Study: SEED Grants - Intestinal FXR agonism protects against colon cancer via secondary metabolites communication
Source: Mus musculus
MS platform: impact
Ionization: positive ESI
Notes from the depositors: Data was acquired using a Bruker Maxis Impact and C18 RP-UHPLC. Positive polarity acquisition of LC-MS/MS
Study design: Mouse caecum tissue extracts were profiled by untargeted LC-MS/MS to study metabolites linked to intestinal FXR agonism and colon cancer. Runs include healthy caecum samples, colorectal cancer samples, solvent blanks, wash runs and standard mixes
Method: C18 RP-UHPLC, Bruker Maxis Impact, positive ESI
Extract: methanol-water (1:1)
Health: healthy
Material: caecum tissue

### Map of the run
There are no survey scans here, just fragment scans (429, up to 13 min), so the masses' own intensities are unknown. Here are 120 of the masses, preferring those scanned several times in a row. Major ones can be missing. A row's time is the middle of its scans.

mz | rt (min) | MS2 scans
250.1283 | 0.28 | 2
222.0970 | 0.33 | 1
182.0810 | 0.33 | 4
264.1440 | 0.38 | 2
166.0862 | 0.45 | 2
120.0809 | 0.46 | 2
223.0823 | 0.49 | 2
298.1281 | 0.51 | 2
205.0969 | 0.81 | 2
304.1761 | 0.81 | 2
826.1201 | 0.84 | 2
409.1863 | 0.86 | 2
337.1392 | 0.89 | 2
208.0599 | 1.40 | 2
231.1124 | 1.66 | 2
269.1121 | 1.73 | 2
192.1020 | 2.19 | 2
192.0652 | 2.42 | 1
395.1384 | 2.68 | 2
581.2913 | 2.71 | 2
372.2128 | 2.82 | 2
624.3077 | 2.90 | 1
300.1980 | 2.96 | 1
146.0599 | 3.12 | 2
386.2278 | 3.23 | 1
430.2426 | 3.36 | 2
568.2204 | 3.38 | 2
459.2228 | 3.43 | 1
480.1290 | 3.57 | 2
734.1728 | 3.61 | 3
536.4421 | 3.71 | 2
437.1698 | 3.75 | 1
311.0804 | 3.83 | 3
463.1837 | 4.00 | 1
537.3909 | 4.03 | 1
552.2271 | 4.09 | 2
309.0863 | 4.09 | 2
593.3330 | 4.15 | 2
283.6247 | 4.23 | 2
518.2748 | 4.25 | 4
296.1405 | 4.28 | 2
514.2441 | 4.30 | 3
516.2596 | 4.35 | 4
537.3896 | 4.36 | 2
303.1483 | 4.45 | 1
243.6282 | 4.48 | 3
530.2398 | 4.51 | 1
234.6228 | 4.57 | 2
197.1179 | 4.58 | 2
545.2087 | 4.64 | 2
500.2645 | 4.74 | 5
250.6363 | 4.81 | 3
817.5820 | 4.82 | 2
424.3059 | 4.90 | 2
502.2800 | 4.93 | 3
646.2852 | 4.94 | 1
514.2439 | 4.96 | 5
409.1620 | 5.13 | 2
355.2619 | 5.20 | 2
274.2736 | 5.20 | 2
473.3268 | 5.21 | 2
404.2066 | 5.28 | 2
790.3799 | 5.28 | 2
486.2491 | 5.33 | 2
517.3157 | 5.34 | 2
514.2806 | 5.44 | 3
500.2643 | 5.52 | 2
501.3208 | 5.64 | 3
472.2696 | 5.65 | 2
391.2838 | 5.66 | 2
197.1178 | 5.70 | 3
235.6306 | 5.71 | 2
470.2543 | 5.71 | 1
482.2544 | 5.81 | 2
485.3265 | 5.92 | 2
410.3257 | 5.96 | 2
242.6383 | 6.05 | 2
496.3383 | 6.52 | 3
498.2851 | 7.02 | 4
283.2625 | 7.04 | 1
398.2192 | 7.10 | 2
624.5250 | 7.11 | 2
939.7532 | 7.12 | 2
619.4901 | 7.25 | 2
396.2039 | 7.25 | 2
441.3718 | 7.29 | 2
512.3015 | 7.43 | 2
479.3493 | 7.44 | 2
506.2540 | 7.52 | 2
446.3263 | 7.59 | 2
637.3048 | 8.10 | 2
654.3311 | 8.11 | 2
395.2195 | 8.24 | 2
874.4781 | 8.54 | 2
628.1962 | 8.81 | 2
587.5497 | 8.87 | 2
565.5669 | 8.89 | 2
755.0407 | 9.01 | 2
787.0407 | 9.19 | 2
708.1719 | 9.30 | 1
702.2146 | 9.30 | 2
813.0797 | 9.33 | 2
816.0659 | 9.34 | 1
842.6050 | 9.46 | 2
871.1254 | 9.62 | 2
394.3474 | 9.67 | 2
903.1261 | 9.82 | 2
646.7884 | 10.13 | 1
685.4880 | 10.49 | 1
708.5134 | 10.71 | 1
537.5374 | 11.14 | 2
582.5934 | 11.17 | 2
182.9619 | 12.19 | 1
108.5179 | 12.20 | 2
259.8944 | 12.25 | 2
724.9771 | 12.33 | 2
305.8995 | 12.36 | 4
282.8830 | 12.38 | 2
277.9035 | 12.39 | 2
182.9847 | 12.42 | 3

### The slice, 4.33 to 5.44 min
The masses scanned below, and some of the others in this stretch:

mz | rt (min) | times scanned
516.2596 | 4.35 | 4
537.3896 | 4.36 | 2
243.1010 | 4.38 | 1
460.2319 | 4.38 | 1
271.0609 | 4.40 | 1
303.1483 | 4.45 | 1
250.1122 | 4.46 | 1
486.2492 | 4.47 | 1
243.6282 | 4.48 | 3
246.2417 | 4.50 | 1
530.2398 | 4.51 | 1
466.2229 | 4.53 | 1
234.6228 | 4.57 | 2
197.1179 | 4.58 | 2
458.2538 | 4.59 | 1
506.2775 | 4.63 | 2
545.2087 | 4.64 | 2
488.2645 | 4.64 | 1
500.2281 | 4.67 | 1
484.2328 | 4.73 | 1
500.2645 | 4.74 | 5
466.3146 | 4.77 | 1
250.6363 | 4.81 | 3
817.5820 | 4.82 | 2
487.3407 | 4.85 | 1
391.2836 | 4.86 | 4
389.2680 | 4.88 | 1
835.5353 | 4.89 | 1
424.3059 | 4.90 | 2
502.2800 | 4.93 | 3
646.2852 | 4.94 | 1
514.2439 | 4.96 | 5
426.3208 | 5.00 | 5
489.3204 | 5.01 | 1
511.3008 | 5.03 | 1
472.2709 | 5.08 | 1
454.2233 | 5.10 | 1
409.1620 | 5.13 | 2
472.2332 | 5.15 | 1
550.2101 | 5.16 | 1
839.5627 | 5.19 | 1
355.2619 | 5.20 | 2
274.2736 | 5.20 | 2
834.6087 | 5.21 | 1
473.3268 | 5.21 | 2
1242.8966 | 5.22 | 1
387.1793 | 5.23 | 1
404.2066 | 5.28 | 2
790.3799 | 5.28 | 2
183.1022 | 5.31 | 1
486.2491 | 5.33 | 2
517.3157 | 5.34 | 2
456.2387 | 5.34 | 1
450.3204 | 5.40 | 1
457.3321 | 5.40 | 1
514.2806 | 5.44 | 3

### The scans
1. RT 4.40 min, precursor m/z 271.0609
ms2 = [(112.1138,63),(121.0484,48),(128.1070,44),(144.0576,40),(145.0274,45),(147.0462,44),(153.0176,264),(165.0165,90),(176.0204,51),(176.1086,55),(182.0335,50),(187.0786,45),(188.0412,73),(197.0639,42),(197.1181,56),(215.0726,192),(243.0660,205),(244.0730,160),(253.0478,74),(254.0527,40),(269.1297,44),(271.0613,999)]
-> Best ion formula, uncertain: C15H11O5+.

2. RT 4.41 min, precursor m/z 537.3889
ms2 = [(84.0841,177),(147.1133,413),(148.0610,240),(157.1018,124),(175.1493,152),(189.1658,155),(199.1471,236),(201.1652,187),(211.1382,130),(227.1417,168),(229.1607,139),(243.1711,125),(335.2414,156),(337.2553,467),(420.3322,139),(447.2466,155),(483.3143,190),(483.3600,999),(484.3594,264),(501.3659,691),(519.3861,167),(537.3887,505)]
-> [M+H]+ of C30H52N2O6; a weak lead is Lys-CA, CC(CCC(=O)NC(CCCCN)C(=O)O)C1CCC2C3C(O)CC4CC(O)CCC4(C)C3CC(O)C12C or something close to it. Class: Steroids and steroid derivatives.
Peak assignments:
537.3887 C30H53N2O6+ (precursor)
501.3659 C30H49N2O4+ (2 H2O lost)
483.3600 C30H47N2O3+ (3 H2O lost)
420.3322 C22H46NO6+
335.2414 C17H35O6+
243.1711 C12H23N2O3+
199.1471 C15H19+
157.1018 C12H13+
148.0610 C5H10NO4+
147.1133 C6H15N2O2+
Possible structures for C30H52N2O6 [M+H]+ (probability):
24% Lys-CA, CC(CCC(=O)NC(CCCCN)C(=O)O)C1CCC2C3C(O)CC4CC(O)CCC4(C)C3CC(O)C12C
7% CC(CCC(=O)C(N)(CCCCN)C(=O)O)C1CCC2C3C(O)CC4CC(O)CCC4(C)C3CC(O)C12C
3% CC(CCC(=O)NCCCCC(N)C(=O)O)C1CCC2C3C(O)CC4CC(O)CCC4(C)C3CC(O)C12C (in silico)
66% other

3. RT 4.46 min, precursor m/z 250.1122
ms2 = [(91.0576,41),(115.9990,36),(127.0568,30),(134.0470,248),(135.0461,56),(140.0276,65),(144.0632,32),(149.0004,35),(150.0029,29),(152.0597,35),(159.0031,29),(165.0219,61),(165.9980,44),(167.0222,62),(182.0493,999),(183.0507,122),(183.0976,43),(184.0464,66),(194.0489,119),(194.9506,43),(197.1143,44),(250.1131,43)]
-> Ion C11H16N5S+, likely [M+H]+ of C11H15N5S; structure open. A better scan would help confirm this.
Peak assignments:
250.1131 C11H16N5S+ (precursor)
194.0489 C7H8N5S+ (C4H8 lost)
182.0493 C6H8N5S+ (C5H8 lost)
165.0219 C6H5N4S+ (C5H11N lost)
140.0276 C5H6N3S+
134.0470 C5H4N5+
91.0576 C4H11S+
Possible structures for C11H15N5S [M+H]+ (probability):
13% N-(3-methylbut-2-enyl)-2-methylsulfanyl-7H-purin-6-amine, CSc1nc(NCC=C(C)C)c2[nH]cnc2n1
87% other

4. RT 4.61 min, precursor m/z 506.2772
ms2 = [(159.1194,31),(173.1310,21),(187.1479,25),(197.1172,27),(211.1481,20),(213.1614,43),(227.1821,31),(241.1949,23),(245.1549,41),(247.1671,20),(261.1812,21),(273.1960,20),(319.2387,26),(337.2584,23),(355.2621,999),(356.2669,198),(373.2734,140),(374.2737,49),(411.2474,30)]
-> The ion is C24H44NO8S+. A better scan would help confirm this.

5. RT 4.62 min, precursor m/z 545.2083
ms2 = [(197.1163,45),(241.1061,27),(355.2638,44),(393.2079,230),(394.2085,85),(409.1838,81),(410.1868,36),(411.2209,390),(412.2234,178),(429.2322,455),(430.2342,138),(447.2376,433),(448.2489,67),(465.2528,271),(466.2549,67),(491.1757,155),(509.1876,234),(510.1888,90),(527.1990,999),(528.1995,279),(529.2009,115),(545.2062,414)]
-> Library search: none. No formula scored well. Losses from the precursor: H2O to 527.1990, 2 H2O to 509.1876, 3 H2O to 491.1757, SO3 to 465.2528.

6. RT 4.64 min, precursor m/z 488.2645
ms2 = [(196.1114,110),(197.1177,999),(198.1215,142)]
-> Best ion formula, uncertain: C27H38NO7+. A better scan would help confirm this.
Peak assignments:
197.1177 C11H17O3+
196.1114 C14H14N+

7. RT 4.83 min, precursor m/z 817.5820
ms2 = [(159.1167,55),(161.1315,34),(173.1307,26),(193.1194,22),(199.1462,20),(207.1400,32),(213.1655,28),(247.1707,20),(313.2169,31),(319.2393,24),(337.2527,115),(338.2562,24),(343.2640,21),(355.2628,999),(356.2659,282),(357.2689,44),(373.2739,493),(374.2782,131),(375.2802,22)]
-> The ion is C48H81O10+.
Peak assignments:
373.2739 C24H37O3+
355.2628 C24H35O2+
337.2527 C24H33O+
159.1167 C12H15+

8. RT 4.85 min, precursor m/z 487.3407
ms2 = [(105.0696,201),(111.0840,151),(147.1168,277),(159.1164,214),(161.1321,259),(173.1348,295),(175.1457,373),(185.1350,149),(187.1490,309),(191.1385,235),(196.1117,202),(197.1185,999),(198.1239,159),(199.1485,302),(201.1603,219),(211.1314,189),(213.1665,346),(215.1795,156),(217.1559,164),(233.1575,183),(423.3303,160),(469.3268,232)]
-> Ion C30H47O5+, likely [M+H]+ of C30H46O5; structure open.

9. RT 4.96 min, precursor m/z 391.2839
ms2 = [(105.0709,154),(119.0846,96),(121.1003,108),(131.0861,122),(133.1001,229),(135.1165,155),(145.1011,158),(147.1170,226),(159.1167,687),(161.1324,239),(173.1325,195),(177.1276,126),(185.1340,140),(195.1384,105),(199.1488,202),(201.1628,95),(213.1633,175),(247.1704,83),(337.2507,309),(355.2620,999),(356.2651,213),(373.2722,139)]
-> Ion C24H39O4+, likely [M+H]+ of C24H38O4; structure open.
Peak assignments:
373.2722 C24H37O3+ (H2O lost)
355.2620 C24H35O2+ (2 H2O lost)
337.2507 C24H33O+ (3 H2O lost)
213.1633 C16H21+
201.1628 C15H21+
199.1488 C15H19+
195.1384 C12H19O2+
177.1276 C12H17O+
173.1325 C13H17+
161.1324 C12H17+
159.1167 C12H15+
147.1170 C11H15+
145.1011 C11H13+
135.1165 C10H15+
131.0861 C10H11+
121.1003 C9H13+
119.0846 C9H11+
Possible structures (probability):
16% CC(CCC(=O)O)C1CCC2C3CC(=O)C4CC(O)CCC4(C)C3CCC12C as [M+H]+
6% 3beta,7beta-Dihydroxychol-5-en-24-oic Acid, CC(CCC(=O)O)C1CCC2C3C(O)C=C4CC(O)CCC4(C)C3CCC12C as [M+H]+
4% Muricholic acid, CC(CCC(=O)O)C1CCC2C3C(O)C(O)C4CC(O)CCC4(C)C3CCC12C as [M+H-H2O]+
4% 12alpha-hydroxy-3-oxo-5beta-cholan-24-oate, CC(CCC(=O)O)C1CCC2C3CCC4CC(=O)CCC4(C)C3CC(O)C12C as [M+H]+
70% other

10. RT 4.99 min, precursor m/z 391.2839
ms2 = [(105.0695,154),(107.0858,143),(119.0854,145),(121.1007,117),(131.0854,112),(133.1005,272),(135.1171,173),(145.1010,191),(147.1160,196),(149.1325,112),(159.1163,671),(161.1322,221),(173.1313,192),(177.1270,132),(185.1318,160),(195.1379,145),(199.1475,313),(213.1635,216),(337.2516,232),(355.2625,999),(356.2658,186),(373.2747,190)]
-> Ion C24H39O4+, likely [M+H]+ of C24H38O4; structure open.
Peak assignments:
373.2747 C24H37O3+ (H2O lost)
355.2625 C24H35O2+ (2 H2O lost)
337.2516 C24H33O+ (3 H2O lost)
213.1635 C16H21+
199.1475 C15H19+
195.1379 C12H19O2+
185.1318 C14H17+
177.1270 C12H17O+
161.1322 C12H17+
159.1163 C12H15+
149.1325 C11H17+
147.1160 C11H15+
145.1010 C11H13+
135.1171 C10H15+
133.1005 C10H13+
131.0854 C10H11+
121.1007 C9H13+
119.0854 C9H11+
107.0858 C8H11+
105.0695 C8H9+
Possible structures for C24H38O4 [M+H]+ (probability):
9% CC(CCC(=O)O)C1CCC2C3CC(=O)C4CC(O)CCC4(C)C3CCC12C
5% 3beta,7beta-Dihydroxychol-5-en-24-oic Acid, CC(CCC(=O)O)C1CCC2C3C(O)C=C4CC(O)CCC4(C)C3CCC12C
86% other

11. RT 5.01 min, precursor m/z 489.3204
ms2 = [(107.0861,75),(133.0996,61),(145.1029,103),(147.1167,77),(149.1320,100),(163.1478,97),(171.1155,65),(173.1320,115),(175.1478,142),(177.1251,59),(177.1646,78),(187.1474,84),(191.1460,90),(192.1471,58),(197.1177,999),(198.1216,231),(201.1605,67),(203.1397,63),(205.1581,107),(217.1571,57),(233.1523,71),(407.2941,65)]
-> Best ion formula, uncertain: C29H45O6+.
Peak assignments:
407.2941 C28H39O2+
233.1523 C15H21O2+
205.1581 C14H21O+
197.1177 C11H17O3+
187.1474 C14H19+
177.1646 C13H21+
175.1478 C13H19+
173.1320 C13H17+
163.1478 C12H19+
149.1320 C11H17+
147.1167 C11H15+
107.0861 C8H11+
Possible structures for C29H44O6 [M+H]+ (probability):
15% CC1(C)CCC2(C(=O)O)CCC3=C(CCC4C3(C)CCC3C4(C)CC(O)C(O)C3(C)C(=O)O)C2C1
85% other

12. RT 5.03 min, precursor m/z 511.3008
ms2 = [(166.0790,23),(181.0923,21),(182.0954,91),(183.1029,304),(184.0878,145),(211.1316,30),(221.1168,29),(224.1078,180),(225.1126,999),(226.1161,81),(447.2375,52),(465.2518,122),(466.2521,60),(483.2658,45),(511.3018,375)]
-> Best ion formula, uncertain: C29H44NaO6+. A better scan would help confirm this.
Peak assignments:
511.3018 C29H44NaO6+ (precursor)
225.1126 C12H17O4+
184.0878 C13H12O+•

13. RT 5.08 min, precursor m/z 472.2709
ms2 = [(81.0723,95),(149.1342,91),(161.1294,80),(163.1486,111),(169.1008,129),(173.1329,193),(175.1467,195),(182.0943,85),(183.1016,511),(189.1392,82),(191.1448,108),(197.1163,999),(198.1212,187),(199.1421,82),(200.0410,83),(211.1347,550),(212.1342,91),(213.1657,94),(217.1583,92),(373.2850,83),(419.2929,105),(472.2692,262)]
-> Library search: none. No formula scored well. Small ions: 173.1329 C13H17+, 169.1008 C13H13+, 163.1486 C12H19+.

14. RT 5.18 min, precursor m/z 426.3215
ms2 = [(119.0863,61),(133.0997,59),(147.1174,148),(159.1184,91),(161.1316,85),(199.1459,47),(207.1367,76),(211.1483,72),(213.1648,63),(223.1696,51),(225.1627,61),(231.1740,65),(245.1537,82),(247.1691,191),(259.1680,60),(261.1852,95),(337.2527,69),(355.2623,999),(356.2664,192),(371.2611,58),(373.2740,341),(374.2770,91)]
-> Formula C24H40O5, ion [M+NH4]+. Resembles cholic acid (C1C(O)C2C(CC(O)C3(C)C(C(C)CCC(=O)O)CCC23)C2(C)CCC(O)CC12) but not peak for peak; possibly an isomer.
Peak assignments:
373.2740 C24H37O3+ (2 H2O + NH3 lost)
355.2623 C24H35O2+
337.2527 C24H33O+
225.1627 C17H21+
211.1483 C16H19+
207.1367 C13H19O2+
161.1316 C12H17+
147.1174 C11H15+
119.0863 C9H11+

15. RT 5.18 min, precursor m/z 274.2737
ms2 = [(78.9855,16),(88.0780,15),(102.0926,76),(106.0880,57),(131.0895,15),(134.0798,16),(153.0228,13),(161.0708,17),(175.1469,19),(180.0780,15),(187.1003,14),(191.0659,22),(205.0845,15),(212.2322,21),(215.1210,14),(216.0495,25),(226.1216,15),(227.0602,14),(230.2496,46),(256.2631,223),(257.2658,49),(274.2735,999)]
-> The ion is C16H36NO2+.

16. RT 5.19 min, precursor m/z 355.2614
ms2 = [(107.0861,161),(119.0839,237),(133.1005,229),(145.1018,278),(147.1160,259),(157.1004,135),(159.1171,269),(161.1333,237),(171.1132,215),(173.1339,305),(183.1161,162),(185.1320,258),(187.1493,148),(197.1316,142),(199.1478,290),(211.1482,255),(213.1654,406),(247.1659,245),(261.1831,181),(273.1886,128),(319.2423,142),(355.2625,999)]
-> Best ion formula, uncertain: C24H35O2+.

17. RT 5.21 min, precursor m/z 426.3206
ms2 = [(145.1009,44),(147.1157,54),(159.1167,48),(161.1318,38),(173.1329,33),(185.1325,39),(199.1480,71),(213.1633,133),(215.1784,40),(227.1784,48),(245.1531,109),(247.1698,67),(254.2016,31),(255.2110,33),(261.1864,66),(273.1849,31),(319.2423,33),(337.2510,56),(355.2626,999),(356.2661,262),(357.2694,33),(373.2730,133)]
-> C24H40O5, [M+NH4]+: cholic acid or an isomer (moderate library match). CC(CCC(=O)O)C1CCC2C3C(O)CC4CC(O)CCC4(C)C3CC(O)C12C.
Peak assignments:
373.2730 C24H37O3+ (2 H2O + NH3 lost)
355.2626 C24H35O2+
337.2510 C24H33O+
227.1784 C17H23+
215.1784 C16H23+
213.1633 C16H21+
199.1480 C15H19+
185.1325 C14H17+
173.1329 C13H17+
161.1318 C12H17+
159.1167 C12H15+
145.1009 C11H13+

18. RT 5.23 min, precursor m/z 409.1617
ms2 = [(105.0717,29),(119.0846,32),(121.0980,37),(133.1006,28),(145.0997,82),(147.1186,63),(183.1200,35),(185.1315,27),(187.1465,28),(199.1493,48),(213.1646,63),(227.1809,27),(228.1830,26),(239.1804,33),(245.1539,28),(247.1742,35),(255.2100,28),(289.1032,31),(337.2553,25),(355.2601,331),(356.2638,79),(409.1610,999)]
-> Best ion formula, uncertain: C22H26NaO6+. A better scan would help confirm this.

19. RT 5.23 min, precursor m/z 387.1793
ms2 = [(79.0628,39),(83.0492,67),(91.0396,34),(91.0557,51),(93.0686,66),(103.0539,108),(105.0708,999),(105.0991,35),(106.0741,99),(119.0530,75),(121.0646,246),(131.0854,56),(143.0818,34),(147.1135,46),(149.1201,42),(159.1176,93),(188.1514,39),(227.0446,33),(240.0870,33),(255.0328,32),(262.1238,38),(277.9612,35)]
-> The ion is C22H27O6+. A better scan would help confirm this.

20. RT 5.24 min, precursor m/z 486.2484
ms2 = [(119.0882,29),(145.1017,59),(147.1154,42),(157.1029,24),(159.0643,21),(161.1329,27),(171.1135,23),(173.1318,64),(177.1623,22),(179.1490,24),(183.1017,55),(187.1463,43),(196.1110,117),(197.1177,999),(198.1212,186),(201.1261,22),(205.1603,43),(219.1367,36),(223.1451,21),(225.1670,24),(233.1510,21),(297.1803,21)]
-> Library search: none. No formula scored well. Small ions: 173.1318 C13H17+, 145.1017 C11H13+.

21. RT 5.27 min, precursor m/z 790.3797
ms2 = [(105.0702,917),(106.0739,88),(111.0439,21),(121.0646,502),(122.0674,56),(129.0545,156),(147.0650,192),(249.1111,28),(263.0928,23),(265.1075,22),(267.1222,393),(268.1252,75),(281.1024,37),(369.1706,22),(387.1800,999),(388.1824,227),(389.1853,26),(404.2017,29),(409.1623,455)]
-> Best ion formula, uncertain: C44H56NO12+. Another ion of the same compound would help confirm this.
Peak assignments:
409.1623 C24H25O6+
387.1800 C22H27O6+
267.1222 C14H19O5+
147.0650 C6H11O4+
129.0545 C6H9O3+
121.0646 C8H9O+
105.0702 C8H9+

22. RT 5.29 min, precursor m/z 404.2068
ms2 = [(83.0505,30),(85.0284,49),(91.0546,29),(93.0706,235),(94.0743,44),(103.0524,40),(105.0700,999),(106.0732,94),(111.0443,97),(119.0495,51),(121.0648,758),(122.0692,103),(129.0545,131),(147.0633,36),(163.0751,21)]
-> Ion C22H30NO6+, likely [M+NH4]+ of C22H26O6; structure open.
Peak assignments:
129.0545 C6H9O3+
121.0648 C8H9O+
119.0495 C8H7O+
111.0443 C6H7O2+
105.0700 C8H9+
93.0706 C7H9+
85.0284 C4H5O2+
Possible structures for C22H26O6 [M+NH4]+ (probability):
47% Cc1ccc(C2OC3COC(c4ccc(C)cc4)OC3C(C(O)CO)O2)cc1
9% Cc1ccc(C2OCC(C(O)C(O)C3COC(c4ccc(C)cc4)O3)O2)cc1
4% Cc1ccccc1C1OC2COC(c3ccccc3C)OC2C(C(O)CO)O1
3% Cc1ccc(C2OCC(C3OC(c4ccc(C)cc4)OC3C(O)CO)O2)cc1
37% other

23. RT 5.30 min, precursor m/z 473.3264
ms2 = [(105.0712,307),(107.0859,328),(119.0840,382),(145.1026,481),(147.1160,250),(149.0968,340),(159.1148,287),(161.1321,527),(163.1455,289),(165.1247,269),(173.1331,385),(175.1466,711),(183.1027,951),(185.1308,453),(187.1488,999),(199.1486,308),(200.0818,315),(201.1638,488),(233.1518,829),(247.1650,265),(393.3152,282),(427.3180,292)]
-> The ion is C29H45O5+. A better scan would help confirm this.

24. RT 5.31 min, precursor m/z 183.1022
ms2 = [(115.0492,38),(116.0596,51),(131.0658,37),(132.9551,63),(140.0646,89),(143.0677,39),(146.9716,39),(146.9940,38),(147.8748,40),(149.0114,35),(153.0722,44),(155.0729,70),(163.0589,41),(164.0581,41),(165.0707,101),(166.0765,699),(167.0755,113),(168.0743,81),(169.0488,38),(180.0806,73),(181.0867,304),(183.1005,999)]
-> The ion is C10H15O3+. May be an in-source fragment.

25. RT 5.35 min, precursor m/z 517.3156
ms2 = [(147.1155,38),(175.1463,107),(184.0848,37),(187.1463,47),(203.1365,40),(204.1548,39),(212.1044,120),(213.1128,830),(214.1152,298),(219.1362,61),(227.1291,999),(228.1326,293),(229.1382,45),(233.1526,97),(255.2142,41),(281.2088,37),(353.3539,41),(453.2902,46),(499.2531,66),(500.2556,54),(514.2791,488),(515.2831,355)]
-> Best ion formula, uncertain: C30H45O7+. A better scan would help confirm this.

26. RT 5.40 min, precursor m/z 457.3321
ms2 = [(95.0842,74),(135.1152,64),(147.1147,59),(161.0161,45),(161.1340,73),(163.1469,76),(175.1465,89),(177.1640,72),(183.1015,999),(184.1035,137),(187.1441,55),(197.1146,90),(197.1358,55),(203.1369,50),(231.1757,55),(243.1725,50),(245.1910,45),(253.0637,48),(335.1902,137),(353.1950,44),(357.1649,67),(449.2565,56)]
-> Best ion formula, uncertain: C29H45O4+. A better scan would help confirm this.
Peak assignments:
245.1910 C17H25O+
183.1015 C10H15O3+
177.1640 C13H21+

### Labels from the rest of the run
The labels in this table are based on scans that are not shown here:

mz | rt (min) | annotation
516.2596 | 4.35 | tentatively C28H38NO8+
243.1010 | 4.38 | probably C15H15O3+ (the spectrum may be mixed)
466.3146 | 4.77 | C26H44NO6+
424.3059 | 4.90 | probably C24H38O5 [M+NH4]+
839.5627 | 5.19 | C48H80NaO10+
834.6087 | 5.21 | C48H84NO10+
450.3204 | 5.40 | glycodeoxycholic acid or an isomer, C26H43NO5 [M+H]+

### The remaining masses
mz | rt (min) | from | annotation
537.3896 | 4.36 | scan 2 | tentatively Lys-CA or an isomer, C30H52N2O6 [M+H]+
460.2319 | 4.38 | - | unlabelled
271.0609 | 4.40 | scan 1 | tentatively C15H11O5+
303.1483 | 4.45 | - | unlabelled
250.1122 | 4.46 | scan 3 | probably C11H15N5S [M+H]+
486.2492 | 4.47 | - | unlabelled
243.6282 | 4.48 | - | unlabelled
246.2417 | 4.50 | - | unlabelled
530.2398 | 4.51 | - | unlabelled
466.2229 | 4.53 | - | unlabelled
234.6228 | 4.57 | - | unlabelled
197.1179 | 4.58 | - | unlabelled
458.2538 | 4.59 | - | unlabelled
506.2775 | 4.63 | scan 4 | probably C24H44NO8S+
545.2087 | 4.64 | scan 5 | unlabelled
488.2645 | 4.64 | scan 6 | tentatively C27H38NO7+
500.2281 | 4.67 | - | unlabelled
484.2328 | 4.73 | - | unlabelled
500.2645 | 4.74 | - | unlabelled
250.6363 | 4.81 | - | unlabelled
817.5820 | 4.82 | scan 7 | C48H81O10+
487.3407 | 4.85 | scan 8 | probably C30H46O5 [M+H]+
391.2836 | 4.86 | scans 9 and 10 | probably C24H38O4 [M+H]+
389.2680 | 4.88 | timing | probably [M+H-H2O]+ of the molecule that gives 424.3059 (C24H38O5)
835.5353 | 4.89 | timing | probably [2M+Na]+ of the molecule that gives 424.3059 (C24H38O5)
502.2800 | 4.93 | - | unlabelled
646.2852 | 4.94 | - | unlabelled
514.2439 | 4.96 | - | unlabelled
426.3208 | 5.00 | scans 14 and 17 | tentatively cholic acid or an isomer, C24H40O5 [M+NH4]+
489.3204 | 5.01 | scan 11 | tentatively C29H45O6+
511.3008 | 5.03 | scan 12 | tentatively C29H44NaO6+
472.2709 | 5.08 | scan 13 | unlabelled
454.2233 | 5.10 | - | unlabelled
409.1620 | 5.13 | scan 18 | tentatively C22H26NaO6+
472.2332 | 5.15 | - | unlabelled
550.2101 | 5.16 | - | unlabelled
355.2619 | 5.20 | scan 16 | tentatively C24H35O2+
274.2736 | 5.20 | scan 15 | probably C16H36NO2+
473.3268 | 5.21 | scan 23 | probably C29H45O5+
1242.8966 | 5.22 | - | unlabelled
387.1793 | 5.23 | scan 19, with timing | probably [M+H]+ of the molecule that gives 404.2066 (C22H26O6)
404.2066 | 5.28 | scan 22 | probably C22H26O6 [M+NH4]+
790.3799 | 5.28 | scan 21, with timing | probably [2M+NH4]+ of the molecule that gives 404.2066 (C22H26O6)
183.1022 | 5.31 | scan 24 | probably C10H15O3+
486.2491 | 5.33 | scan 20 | unlabelled
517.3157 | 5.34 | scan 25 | tentatively C30H45O7+
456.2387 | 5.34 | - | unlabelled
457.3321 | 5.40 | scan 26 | tentatively C29H45O4+
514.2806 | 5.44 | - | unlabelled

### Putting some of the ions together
- At 4.90 min, 3 masses probably come from one molecule, C24H38O5: 424.3059 [M+NH4]+, 389.2680 [M+H-H2O]+ and 835.5353 [2M+Na]+.
- At 5.28 min, 3 masses probably come from one molecule, C22H26O6: 404.2066 [M+NH4]+, 387.1793 [M+H]+ and 790.3799 [2M+NH4]+.